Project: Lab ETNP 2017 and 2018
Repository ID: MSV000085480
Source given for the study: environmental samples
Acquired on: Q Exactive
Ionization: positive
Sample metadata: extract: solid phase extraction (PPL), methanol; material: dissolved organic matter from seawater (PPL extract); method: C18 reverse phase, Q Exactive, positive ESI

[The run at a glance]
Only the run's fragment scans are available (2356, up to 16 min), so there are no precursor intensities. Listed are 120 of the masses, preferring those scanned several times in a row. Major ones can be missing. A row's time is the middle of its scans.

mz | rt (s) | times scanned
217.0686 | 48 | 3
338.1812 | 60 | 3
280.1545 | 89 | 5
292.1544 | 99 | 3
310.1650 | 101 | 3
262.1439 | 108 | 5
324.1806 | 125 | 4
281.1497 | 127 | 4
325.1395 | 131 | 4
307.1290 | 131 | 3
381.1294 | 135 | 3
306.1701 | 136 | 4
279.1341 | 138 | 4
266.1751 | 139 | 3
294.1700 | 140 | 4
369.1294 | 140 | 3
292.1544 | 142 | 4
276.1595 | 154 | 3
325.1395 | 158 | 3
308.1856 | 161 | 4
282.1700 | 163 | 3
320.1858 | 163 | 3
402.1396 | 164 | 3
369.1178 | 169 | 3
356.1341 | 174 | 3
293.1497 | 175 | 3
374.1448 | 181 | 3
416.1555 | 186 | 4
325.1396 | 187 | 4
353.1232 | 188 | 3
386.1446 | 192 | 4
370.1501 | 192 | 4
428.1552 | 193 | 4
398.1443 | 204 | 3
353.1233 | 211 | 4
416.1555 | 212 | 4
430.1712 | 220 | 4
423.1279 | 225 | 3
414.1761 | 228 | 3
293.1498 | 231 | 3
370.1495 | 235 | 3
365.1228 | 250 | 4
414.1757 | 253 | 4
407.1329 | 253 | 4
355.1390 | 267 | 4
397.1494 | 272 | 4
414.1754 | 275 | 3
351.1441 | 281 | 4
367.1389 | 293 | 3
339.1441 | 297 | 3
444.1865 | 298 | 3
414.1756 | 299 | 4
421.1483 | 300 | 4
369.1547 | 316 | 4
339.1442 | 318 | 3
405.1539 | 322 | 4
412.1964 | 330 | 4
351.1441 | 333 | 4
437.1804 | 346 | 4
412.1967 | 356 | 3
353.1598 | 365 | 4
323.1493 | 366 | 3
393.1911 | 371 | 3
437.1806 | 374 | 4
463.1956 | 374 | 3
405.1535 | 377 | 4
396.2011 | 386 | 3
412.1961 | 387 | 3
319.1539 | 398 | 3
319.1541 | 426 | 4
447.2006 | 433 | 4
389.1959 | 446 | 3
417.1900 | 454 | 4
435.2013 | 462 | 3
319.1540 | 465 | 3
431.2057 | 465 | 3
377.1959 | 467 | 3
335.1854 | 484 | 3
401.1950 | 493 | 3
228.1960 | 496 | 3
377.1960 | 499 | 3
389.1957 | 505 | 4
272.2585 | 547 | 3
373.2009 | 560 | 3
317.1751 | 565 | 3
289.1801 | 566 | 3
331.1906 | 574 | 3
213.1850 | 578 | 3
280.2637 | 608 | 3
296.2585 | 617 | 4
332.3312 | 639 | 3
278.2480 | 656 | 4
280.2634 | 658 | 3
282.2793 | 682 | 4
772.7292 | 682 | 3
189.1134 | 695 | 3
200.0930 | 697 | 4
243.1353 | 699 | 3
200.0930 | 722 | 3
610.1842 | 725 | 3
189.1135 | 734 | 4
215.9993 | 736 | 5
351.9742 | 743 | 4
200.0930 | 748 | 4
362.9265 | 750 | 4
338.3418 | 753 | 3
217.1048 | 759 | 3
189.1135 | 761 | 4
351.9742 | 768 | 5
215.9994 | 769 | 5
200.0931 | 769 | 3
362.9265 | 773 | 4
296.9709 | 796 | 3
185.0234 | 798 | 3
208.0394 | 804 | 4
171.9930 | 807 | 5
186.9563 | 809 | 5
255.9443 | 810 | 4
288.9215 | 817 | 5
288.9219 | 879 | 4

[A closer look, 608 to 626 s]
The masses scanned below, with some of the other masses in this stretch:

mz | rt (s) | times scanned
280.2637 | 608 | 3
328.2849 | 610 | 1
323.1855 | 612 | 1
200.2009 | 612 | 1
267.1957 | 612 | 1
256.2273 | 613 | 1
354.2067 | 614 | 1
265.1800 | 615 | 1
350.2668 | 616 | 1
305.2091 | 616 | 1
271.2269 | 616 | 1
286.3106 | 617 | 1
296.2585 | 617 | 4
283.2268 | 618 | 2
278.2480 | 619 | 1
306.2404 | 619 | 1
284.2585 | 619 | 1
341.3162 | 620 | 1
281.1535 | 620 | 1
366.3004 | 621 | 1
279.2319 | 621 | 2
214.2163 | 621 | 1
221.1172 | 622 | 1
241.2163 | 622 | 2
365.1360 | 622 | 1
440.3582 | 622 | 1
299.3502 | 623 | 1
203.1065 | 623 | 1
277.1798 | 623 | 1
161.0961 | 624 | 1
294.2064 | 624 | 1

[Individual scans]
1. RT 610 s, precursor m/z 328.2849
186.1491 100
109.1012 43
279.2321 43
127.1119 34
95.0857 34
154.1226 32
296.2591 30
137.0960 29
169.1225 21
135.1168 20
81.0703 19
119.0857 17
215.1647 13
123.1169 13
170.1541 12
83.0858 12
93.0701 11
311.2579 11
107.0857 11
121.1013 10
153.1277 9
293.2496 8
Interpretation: The ion is C19H38NO3+.
Assigned peaks:
- m/z 81.0703 C6H9+
- m/z 83.0858 C6H11+
- m/z 93.0701 C7H9+
- m/z 95.0857 C7H11+
- m/z 107.0857 C8H11+
- m/z 109.1012 C8H13+
- m/z 119.0857 C9H11+
- m/z 121.1013 C9H13+
- m/z 123.1169 C9H15+
- m/z 127.1119 C8H15O+
- m/z 135.1168 C10H15+
- m/z 137.0960 C9H13O+
- m/z 153.1277 C10H17O+
- m/z 154.1226 C9H16NO+
- m/z 169.1225 C10H17O2+
- m/z 170.1541 C10H20NO+
- m/z 186.1491 C10H20NO2+
- m/z 215.1647 C12H23O3+
- m/z 279.2321 C18H31O2+
- m/z 296.2591 C18H34NO2+ (CH4O lost)
- m/z 311.2579 C19H35O3+ (NH3 lost)

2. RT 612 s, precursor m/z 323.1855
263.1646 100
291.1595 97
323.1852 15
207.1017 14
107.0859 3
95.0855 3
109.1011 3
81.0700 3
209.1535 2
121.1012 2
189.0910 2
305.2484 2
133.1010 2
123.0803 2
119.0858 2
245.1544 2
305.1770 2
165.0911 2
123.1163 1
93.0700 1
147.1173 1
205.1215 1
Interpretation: The ion is C18H27O5+.
Assigned peaks:
- m/z 207.1017 C12H15O3+
- m/z 263.1646 C16H23O3+ (C2H4O2 lost)
- m/z 291.1595 C17H23O4+ (CH4O lost)
- m/z 323.1852 C18H27O5+ (precursor)

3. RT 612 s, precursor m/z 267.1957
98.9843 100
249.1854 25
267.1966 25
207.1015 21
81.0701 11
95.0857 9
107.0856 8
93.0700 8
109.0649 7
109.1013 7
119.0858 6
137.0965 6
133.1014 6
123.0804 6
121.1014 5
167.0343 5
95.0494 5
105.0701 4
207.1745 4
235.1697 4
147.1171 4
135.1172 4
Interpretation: Ion C16H27O3+, likely [M+H]+ of C16H26O3; structure open. Some main peaks are unassigned, so the spectrum may be mixed.

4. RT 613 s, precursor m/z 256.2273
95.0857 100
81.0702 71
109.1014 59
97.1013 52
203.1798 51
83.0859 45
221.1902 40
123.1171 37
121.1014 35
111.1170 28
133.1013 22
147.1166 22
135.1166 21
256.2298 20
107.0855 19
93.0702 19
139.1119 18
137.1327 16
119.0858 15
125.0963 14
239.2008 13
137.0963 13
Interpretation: The ion is C15H30NO2+.
Assigned peaks:
- m/z 81.0702 C6H9+
- m/z 83.0859 C6H11+
- m/z 93.0702 C7H9+
- m/z 95.0857 C7H11+
- m/z 97.1013 C7H13+
- m/z 107.0855 C8H11+
- m/z 109.1014 C8H13+
- m/z 111.1170 C8H15+
- m/z 119.0858 C9H11+
- m/z 121.1014 C9H13+
- m/z 123.1171 C9H15+
- m/z 125.0963 C8H13O+
- m/z 133.1013 C10H13+
- m/z 135.1166 C10H15+
- m/z 137.0963 C9H13O+
- m/z 137.1327 C10H17+
- m/z 139.1119 C9H15O+
- m/z 203.1798 C15H23+ (2 H2O + NH3 lost)
- m/z 221.1902 C15H25O+ (H2O + NH3 lost)
- m/z 239.2008 C15H27O2+ (NH3 lost)
- m/z 256.2298 C15H30NO2+ (precursor)

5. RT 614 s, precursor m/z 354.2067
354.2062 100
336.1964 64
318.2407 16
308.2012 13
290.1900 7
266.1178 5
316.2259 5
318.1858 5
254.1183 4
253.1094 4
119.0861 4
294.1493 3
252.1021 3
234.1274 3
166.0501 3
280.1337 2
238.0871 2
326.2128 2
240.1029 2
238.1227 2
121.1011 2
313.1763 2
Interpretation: The ion is C22H28NO3+.
Assigned peaks:
- m/z 119.0861 C9H11+
- m/z 166.0501 C8H8NO3+
- m/z 234.1274 C17H16N+
- m/z 252.1021 C16H14NO2+
- m/z 254.1183 C16H16NO2+
- m/z 266.1178 C17H16NO2+ (C5H12O lost)
- m/z 290.1900 C21H24N+ (CH2O2 + H2O lost)
- m/z 294.1493 C19H20NO2+ (C3H8O lost)
- m/z 308.2012 C21H26NO+ (CH2O2 lost)
- m/z 318.1858 C22H24NO+ (2 H2O lost)
- m/z 336.1964 C22H26NO2+ (H2O lost)
- m/z 354.2062 C22H28NO3+ (precursor)

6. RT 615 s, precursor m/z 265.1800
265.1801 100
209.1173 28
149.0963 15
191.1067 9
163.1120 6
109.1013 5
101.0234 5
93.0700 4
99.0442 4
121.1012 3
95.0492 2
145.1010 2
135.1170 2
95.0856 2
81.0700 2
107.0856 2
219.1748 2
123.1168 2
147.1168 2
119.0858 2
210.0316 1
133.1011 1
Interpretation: The ion is C16H25O3+.
Assigned peaks:
- m/z 81.0700 C6H9+
- m/z 93.0700 C7H9+
- m/z 95.0492 C6H7O+
- m/z 95.0856 C7H11+
- m/z 99.0442 C5H7O2+
- m/z 101.0234 C4H5O3+
- m/z 107.0856 C8H11+
- m/z 109.1013 C8H13+
- m/z 119.0858 C9H11+
- m/z 121.1012 C9H13+
- m/z 123.1168 C9H15+
- m/z 133.1011 C10H13+
- m/z 135.1170 C10H15+
- m/z 145.1010 C11H13+
- m/z 147.1168 C11H15+
- m/z 149.0963 C10H13O+
- m/z 163.1120 C11H15O+
- m/z 191.1067 C12H15O2+ (C4H10O lost)
- m/z 209.1173 C12H17O3+ (C4H8 lost)
- m/z 219.1748 C15H23O+ (CH2O2 lost)
- m/z 265.1801 C16H25O3+ (precursor)

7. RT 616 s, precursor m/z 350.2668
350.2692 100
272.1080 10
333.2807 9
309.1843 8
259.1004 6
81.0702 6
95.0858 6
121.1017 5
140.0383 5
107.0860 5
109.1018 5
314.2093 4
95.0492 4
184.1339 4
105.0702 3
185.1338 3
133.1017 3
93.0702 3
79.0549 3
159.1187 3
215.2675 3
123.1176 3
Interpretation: Low-mass fragments fit 133.1017 C10H13+, 121.1017 C9H13+, 107.0860 C8H11+, 105.0702 C8H9+, 95.0858 C7H11+, 95.0492 C6H7O+, 93.0702 C7H9+, 81.0702 C6H9+.

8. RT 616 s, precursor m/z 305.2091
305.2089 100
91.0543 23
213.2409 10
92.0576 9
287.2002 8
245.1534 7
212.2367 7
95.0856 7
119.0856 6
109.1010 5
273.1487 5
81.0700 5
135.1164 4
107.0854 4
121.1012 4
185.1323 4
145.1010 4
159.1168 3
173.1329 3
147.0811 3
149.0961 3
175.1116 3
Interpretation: Tentative composition C17H30NaO3+. This ion alone may not settle the call.
Assigned peaks:
- m/z 81.0700 C6H9+
- m/z 91.0543 C7H7+
- m/z 95.0856 C7H11+
- m/z 107.0854 C8H11+
- m/z 109.1010 C8H13+
- m/z 119.0856 C9H11+
- m/z 121.1012 C9H13+
- m/z 135.1164 C10H15+
- m/z 145.1010 C11H13+
- m/z 147.0811 C10H11O+
- m/z 149.0961 C10H13O+
- m/z 159.1168 C12H15+
- m/z 185.1323 C14H17+
- m/z 305.2089 C17H30NaO3+ (precursor)

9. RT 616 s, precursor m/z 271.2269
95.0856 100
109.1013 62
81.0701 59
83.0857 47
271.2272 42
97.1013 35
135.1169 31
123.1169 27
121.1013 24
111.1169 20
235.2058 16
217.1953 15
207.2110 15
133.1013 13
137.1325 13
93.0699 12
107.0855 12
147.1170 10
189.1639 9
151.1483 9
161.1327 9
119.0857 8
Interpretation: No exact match. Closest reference: 8-hydroxy-8-(3-octyloxiran-2-yl)octanoic acid, CCCCCCCCC1OC1C(O)CCCCCCC(=O)O ([M+H]+ 315.2530), shifted by -44.0262 (-C2H4O). That gives C16H30O3 ([M+H]+). The link is tentative.
Assigned peaks:
- m/z 81.0701 C6H9+
- m/z 83.0857 C6H11+
- m/z 93.0699 C7H9+
- m/z 95.0856 C7H11+
- m/z 97.1013 C7H13+
- m/z 107.0855 C8H11+
- m/z 109.1013 C8H13+
- m/z 111.1169 C8H15+
- m/z 119.0857 C9H11+
- m/z 121.1013 C9H13+
- m/z 123.1169 C9H15+
- m/z 135.1169 C10H15+
- m/z 137.1325 C10H17+
- m/z 147.1170 C11H15+
- m/z 207.2110 C15H27+ (CH2O2 + H2O lost)
- m/z 217.1953 C16H25+ (3 H2O lost)
- m/z 235.2058 C16H27O+ (2 H2O lost)
- m/z 271.2272 C16H31O3+ (precursor)

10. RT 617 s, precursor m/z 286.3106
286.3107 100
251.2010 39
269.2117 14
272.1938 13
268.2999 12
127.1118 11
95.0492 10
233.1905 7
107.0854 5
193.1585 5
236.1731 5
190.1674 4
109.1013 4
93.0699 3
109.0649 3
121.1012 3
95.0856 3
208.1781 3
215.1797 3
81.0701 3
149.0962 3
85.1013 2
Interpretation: The ion is C18H40NO+. A better scan would help confirm this.

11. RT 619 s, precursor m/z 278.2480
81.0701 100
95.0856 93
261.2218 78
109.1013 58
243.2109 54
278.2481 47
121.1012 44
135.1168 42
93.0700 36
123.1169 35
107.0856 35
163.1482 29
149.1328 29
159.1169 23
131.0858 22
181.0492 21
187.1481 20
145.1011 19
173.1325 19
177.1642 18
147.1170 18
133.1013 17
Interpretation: The ion is C18H32NO+.
Assigned peaks:
- m/z 81.0701 C6H9+
- m/z 93.0700 C7H9+
- m/z 95.0856 C7H11+
- m/z 107.0856 C8H11+
- m/z 109.1013 C8H13+
- m/z 121.1012 C9H13+
- m/z 123.1169 C9H15+
- m/z 131.0858 C10H11+
- m/z 133.1013 C10H13+
- m/z 135.1168 C10H15+
- m/z 145.1011 C11H13+
- m/z 147.1170 C11H15+
- m/z 149.1328 C11H17+
- m/z 163.1482 C12H19+
- m/z 177.1642 C13H21+
- m/z 243.2109 C18H27+ (H2O + NH3 lost)
- m/z 261.2218 C18H29O+ (NH3 lost)
- m/z 278.2481 C18H32NO+ (precursor)

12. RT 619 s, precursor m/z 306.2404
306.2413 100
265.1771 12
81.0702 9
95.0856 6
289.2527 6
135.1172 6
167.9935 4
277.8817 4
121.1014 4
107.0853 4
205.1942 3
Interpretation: The ion is C17H33NNaO2+. This ion alone may not settle the call.

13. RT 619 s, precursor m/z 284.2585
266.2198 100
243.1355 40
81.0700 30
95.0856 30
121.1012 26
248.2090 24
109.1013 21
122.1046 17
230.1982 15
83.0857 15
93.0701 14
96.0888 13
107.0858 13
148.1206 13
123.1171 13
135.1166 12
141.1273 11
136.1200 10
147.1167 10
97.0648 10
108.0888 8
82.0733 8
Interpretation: Tentative composition C17H34NO2+.

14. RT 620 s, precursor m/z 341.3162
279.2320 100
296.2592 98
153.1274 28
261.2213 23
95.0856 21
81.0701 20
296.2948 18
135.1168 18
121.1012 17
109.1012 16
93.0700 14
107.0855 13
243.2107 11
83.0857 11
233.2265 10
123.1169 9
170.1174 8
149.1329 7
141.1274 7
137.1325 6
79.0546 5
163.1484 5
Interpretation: Ranked ion formulas (unconfirmed): C20H41N2O2+, score 0.41. Precursor loses CH3NO to 296.2948, C2H7N to 296.2592. Low-mass fragments fit 170.1174 C9H16NO2+, 163.1484 C12H19+, 153.1274 C10H17O+, 141.1274 C9H17O+, 137.1325 C10H17+, 135.1168 C10H15+, 123.1169 C9H15+, 121.1012 C9H13+, 109.1012 C8H13+, 107.0855 C8H11+, 95.0856 C7H11+, 93.0700 C7H9+, 83.0857 C6H11+, 81.0701 C6H9+, 79.0546 C6H7+.

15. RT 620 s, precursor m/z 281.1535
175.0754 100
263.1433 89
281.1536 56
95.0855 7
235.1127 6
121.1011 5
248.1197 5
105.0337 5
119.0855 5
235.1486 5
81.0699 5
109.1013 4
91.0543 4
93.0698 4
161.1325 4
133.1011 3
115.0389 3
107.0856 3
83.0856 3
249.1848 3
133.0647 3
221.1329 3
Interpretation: The ion is C19H21O2+.
Assigned peaks:
- m/z 81.0699 C6H9+
- m/z 91.0543 C7H7+
- m/z 95.0855 C7H11+
- m/z 105.0337 C7H5O+
- m/z 109.1013 C8H13+
- m/z 119.0855 C9H11+
- m/z 121.1011 C9H13+
- m/z 175.0754 C11H11O2+
- m/z 235.1127 C17H15O+ (C2H6O lost)
- m/z 235.1486 C18H19+ (CH2O2 lost)
- m/z 263.1433 C19H19O+ (H2O lost)
- m/z 281.1536 C19H21O2+ (precursor)

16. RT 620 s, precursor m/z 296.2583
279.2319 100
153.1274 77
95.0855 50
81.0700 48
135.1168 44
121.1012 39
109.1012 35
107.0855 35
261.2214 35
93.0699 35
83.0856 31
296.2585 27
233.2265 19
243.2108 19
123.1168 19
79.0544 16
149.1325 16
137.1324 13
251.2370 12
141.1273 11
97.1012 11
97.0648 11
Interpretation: The ion is C18H34NO2+.
Assigned peaks:
- m/z 79.0544 C6H7+
- m/z 81.0700 C6H9+
- m/z 83.0856 C6H11+
- m/z 93.0699 C7H9+
- m/z 95.0855 C7H11+
- m/z 97.0648 C6H9O+
- m/z 97.1012 C7H13+
- m/z 107.0855 C8H11+
- m/z 109.1012 C8H13+
- m/z 121.1012 C9H13+
- m/z 123.1168 C9H15+
- m/z 135.1168 C10H15+
- m/z 137.1324 C10H17+
- m/z 141.1273 C9H17O+
- m/z 149.1325 C11H17+
- m/z 153.1274 C10H17O+
- m/z 233.2265 C17H29+ (CH5NO2 lost)
- m/z 243.2108 C18H27+ (2 H2O + NH3 lost)
- m/z 251.2370 C17H31O+ (CH3NO lost)
- m/z 261.2214 C18H29O+ (H2O + NH3 lost)
- m/z 279.2319 C18H31O2+ (NH3 lost)
- m/z 296.2585 C18H34NO2+ (precursor)

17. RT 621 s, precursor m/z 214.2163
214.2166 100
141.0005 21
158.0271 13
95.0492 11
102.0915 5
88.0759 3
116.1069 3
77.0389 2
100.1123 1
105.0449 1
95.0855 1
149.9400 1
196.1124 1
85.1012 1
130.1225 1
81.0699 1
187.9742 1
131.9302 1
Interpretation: Ion C13H28NO+, likely [M+H]+ of C13H27NO; structure open.

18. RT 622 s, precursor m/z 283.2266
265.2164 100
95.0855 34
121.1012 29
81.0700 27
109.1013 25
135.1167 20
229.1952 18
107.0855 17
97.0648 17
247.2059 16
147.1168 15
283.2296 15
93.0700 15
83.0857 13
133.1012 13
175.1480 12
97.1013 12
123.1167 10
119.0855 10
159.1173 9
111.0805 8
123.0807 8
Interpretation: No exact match. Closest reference: FA 18:2;O ([M+H]+ 297.2424), shifted by -14.0157 (-CH2). Ion C17H31O3+, neutral C17H30O3. Reads as one CH2 fewer (demethylated form or lower homolog). The link is tentative.
Assigned peaks:
- m/z 81.0700 C6H9+
- m/z 83.0857 C6H11+
- m/z 93.0700 C7H9+
- m/z 95.0855 C7H11+
- m/z 97.0648 C6H9O+
- m/z 97.1013 C7H13+
- m/z 107.0855 C8H11+
- m/z 109.1013 C8H13+
- m/z 111.0805 C7H11O+
- m/z 119.0855 C9H11+
- m/z 121.1012 C9H13+
- m/z 123.1167 C9H15+
- m/z 133.1012 C10H13+
- m/z 135.1167 C10H15+
- m/z 147.1168 C11H15+
- m/z 229.1952 C17H25+ (3 H2O lost)
- m/z 247.2059 C17H27O+ (2 H2O lost)
- m/z 265.2164 C17H29O2+ (H2O lost)
- m/z 283.2296 C17H31O3+ (precursor)

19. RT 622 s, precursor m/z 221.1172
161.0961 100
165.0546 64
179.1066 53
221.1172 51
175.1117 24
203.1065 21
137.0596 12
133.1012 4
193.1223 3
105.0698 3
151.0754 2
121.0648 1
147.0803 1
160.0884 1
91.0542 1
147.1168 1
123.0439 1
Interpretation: The ion is C13H17O3+.
Assigned peaks:
- m/z 137.0596 C8H9O2+ (C5H8O lost)
- m/z 161.0961 C11H13O+ (C2H4O2 lost)
- m/z 165.0546 C9H9O3+ (C4H8 lost)
- m/z 175.1117 C12H15O+ (CH2O2 lost)
- m/z 179.1066 C11H15O2+ (C2H2O lost)
- m/z 203.1065 C13H15O2+ (H2O lost)
- m/z 221.1172 C13H17O3+ (precursor)

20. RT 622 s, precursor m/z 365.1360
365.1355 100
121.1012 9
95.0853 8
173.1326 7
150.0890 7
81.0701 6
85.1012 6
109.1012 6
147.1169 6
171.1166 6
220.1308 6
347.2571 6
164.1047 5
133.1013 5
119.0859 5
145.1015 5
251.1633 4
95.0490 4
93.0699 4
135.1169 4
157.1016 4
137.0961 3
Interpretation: Tentative composition C20H22NaO5+.
Assigned peaks:
- m/z 81.0701 C6H9+
- m/z 85.1012 C6H13+
- m/z 93.0699 C7H9+
- m/z 95.0490 C6H7O+
- m/z 95.0853 C7H11+
- m/z 109.1012 C8H13+
- m/z 119.0859 C9H11+
- m/z 121.1012 C9H13+
- m/z 133.1013 C10H13+
- m/z 135.1169 C10H15+
- m/z 137.0961 C9H13O+
- m/z 145.1015 C11H13+
- m/z 147.1169 C11H15+
- m/z 157.1016 C12H13+
- m/z 171.1166 C13H15+
- m/z 173.1326 C13H17+
- m/z 365.1355 C20H22NaO5+ (precursor)

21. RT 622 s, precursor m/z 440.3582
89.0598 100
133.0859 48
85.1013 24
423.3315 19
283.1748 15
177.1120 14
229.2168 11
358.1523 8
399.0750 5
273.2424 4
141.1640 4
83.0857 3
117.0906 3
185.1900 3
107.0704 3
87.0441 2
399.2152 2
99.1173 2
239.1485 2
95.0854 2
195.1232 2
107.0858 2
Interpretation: Ion C22H50NO7+, likely [M+NH4]+ of C22H46O7; structure open. Likely class: Organooxygen compounds.
Candidates for C22H46O7 [M+NH4]+, with the chance of each:
- CCCCCCCCCCOCCOCCOCCOCCOCCOCCO, p=0.45
- CC(C)CCCCCCCOCCOCCOCCOCCOCCOCCO, p=0.06
- not listed, p=0.49
Assigned peaks:
- m/z 85.1013 C6H13+
- m/z 89.0598 C4H9O2+
- m/z 133.0859 C6H13O3+
- m/z 177.1120 C8H17O4+
- m/z 229.2168 C14H29O2+
- m/z 283.1748 C12H27O7+
- m/z 423.3315 C22H47O7+ (NH3 lost)

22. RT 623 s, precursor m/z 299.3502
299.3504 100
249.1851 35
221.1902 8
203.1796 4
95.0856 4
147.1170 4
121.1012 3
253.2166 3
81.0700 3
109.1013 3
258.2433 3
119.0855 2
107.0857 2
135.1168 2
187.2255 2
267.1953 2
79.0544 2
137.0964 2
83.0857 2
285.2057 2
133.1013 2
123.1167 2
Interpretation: Tentative composition C20H44N+. What was isolated is the M+1 isotope of that ion.

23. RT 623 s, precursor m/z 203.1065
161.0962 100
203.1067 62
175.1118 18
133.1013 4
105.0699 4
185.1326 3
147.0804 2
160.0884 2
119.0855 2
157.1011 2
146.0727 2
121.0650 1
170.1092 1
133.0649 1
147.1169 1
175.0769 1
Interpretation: The ion is C13H15O2+.
Assigned peaks:
- m/z 105.0699 C8H9+ (C5H6O2 lost)
- m/z 133.1013 C10H13+ (C3H2O2 lost)
- m/z 161.0962 C11H13O+ (C2H2O lost)
- m/z 175.1118 C12H15O+ (CO lost)
- m/z 203.1067 C13H15O2+ (precursor)

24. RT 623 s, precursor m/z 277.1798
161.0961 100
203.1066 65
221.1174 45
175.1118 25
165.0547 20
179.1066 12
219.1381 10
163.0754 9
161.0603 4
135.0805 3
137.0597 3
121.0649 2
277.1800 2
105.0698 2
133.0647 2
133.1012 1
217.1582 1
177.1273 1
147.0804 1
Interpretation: The ion is C17H25O3+.
Assigned peaks:
- m/z 161.0961 C11H13O+
- m/z 163.0754 C10H11O2+
- m/z 165.0547 C9H9O3+
- m/z 175.1118 C12H15O+
- m/z 179.1066 C11H15O2+ (C6H10O lost)
- m/z 203.1066 C13H15O2+ (C4H10O lost)
- m/z 219.1381 C14H19O2+ (C3H6O lost)
- m/z 221.1174 C13H17O3+ (C4H8 lost)
- m/z 277.1800 C17H25O3+ (precursor)

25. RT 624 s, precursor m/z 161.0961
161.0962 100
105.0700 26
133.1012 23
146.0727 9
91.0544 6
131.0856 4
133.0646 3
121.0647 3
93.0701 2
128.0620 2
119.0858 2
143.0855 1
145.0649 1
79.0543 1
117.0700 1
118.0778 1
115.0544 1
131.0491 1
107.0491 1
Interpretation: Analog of 4-Phenyl-3-buten-2-one (CC(=O)C=Cc1ccccc1); mass difference +14.0157, +CH2. Ion C11H13O+, neutral C11H12O. Probably one more CH2 (methylated form or homolog); the site is not known. The formula is firmer than the structure.
Assigned peaks:
- m/z 79.0543 C6H7+ (C5H6O lost)
- m/z 91.0544 C7H7+ (C4H6O lost)
- m/z 93.0701 C7H9+ (C4H4O lost)
- m/z 105.0700 C8H9+ (C3H4O lost)
- m/z 107.0491 C7H7O+ (C4H6 lost)
- m/z 115.0544 C9H7+ (C2H6O lost)
- m/z 117.0700 C9H9+ (C2H4O lost)
- m/z 119.0858 C9H11+ (C2H2O lost)
- m/z 121.0647 C8H9O+ (C3H4 lost)
- m/z 131.0491 C9H7O+ (C2H6 lost)
- m/z 131.0856 C10H11+ (CH2O lost)
- m/z 133.1012 C10H13+ (CO lost)
- m/z 143.0855 C11H11+ (H2O lost)
- m/z 145.0649 C10H9O+ (CH4 lost)
- m/z 146.0727 C10H10O+•
- m/z 161.0962 C11H13O+ (precursor)

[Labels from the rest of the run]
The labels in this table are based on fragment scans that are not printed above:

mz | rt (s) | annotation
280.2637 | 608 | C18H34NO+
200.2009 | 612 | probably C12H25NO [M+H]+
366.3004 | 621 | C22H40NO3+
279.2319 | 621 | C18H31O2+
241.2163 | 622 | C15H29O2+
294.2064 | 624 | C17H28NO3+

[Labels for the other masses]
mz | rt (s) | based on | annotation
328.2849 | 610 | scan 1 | C19H38NO3+
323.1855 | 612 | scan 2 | C18H27O5+
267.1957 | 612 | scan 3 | probably C16H26O3 [M+H]+ (the spectrum may be mixed)
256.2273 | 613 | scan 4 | C15H30NO2+
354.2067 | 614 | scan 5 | C22H28NO3+
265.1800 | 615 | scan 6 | C16H25O3+
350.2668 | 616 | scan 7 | unassigned
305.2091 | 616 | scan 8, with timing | probably [M+Na]+ of the molecule that gives 283.2268 (C17H30O3)
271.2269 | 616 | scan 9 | probably C16H30O3 [M+H]+
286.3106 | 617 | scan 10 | probably C18H40NO+
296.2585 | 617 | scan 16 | C18H34NO2+
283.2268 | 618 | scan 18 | probably C17H30O3 [M+H]+
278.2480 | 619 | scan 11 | C18H32NO+
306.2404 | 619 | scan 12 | probably C17H33NNaO2+
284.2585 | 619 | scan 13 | tentatively C17H34NO2+
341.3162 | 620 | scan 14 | unassigned
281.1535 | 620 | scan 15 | C19H21O2+
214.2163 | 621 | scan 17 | probably C13H27NO [M+H]+
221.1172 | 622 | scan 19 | C13H17O3+
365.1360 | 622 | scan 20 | tentatively C20H22NaO5+
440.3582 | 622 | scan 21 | probably C22H46O7 [M+NH4]+
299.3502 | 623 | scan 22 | perhaps an isotope peak of C20H44N+
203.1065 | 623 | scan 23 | C13H15O2+
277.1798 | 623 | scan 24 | C17H25O3+
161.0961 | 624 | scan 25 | C11H13O+

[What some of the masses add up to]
- At 618 s, 2 masses probably come from one molecule, C17H30O3: 283.2268 [M+H]+ and 305.2091 [M+Na]+.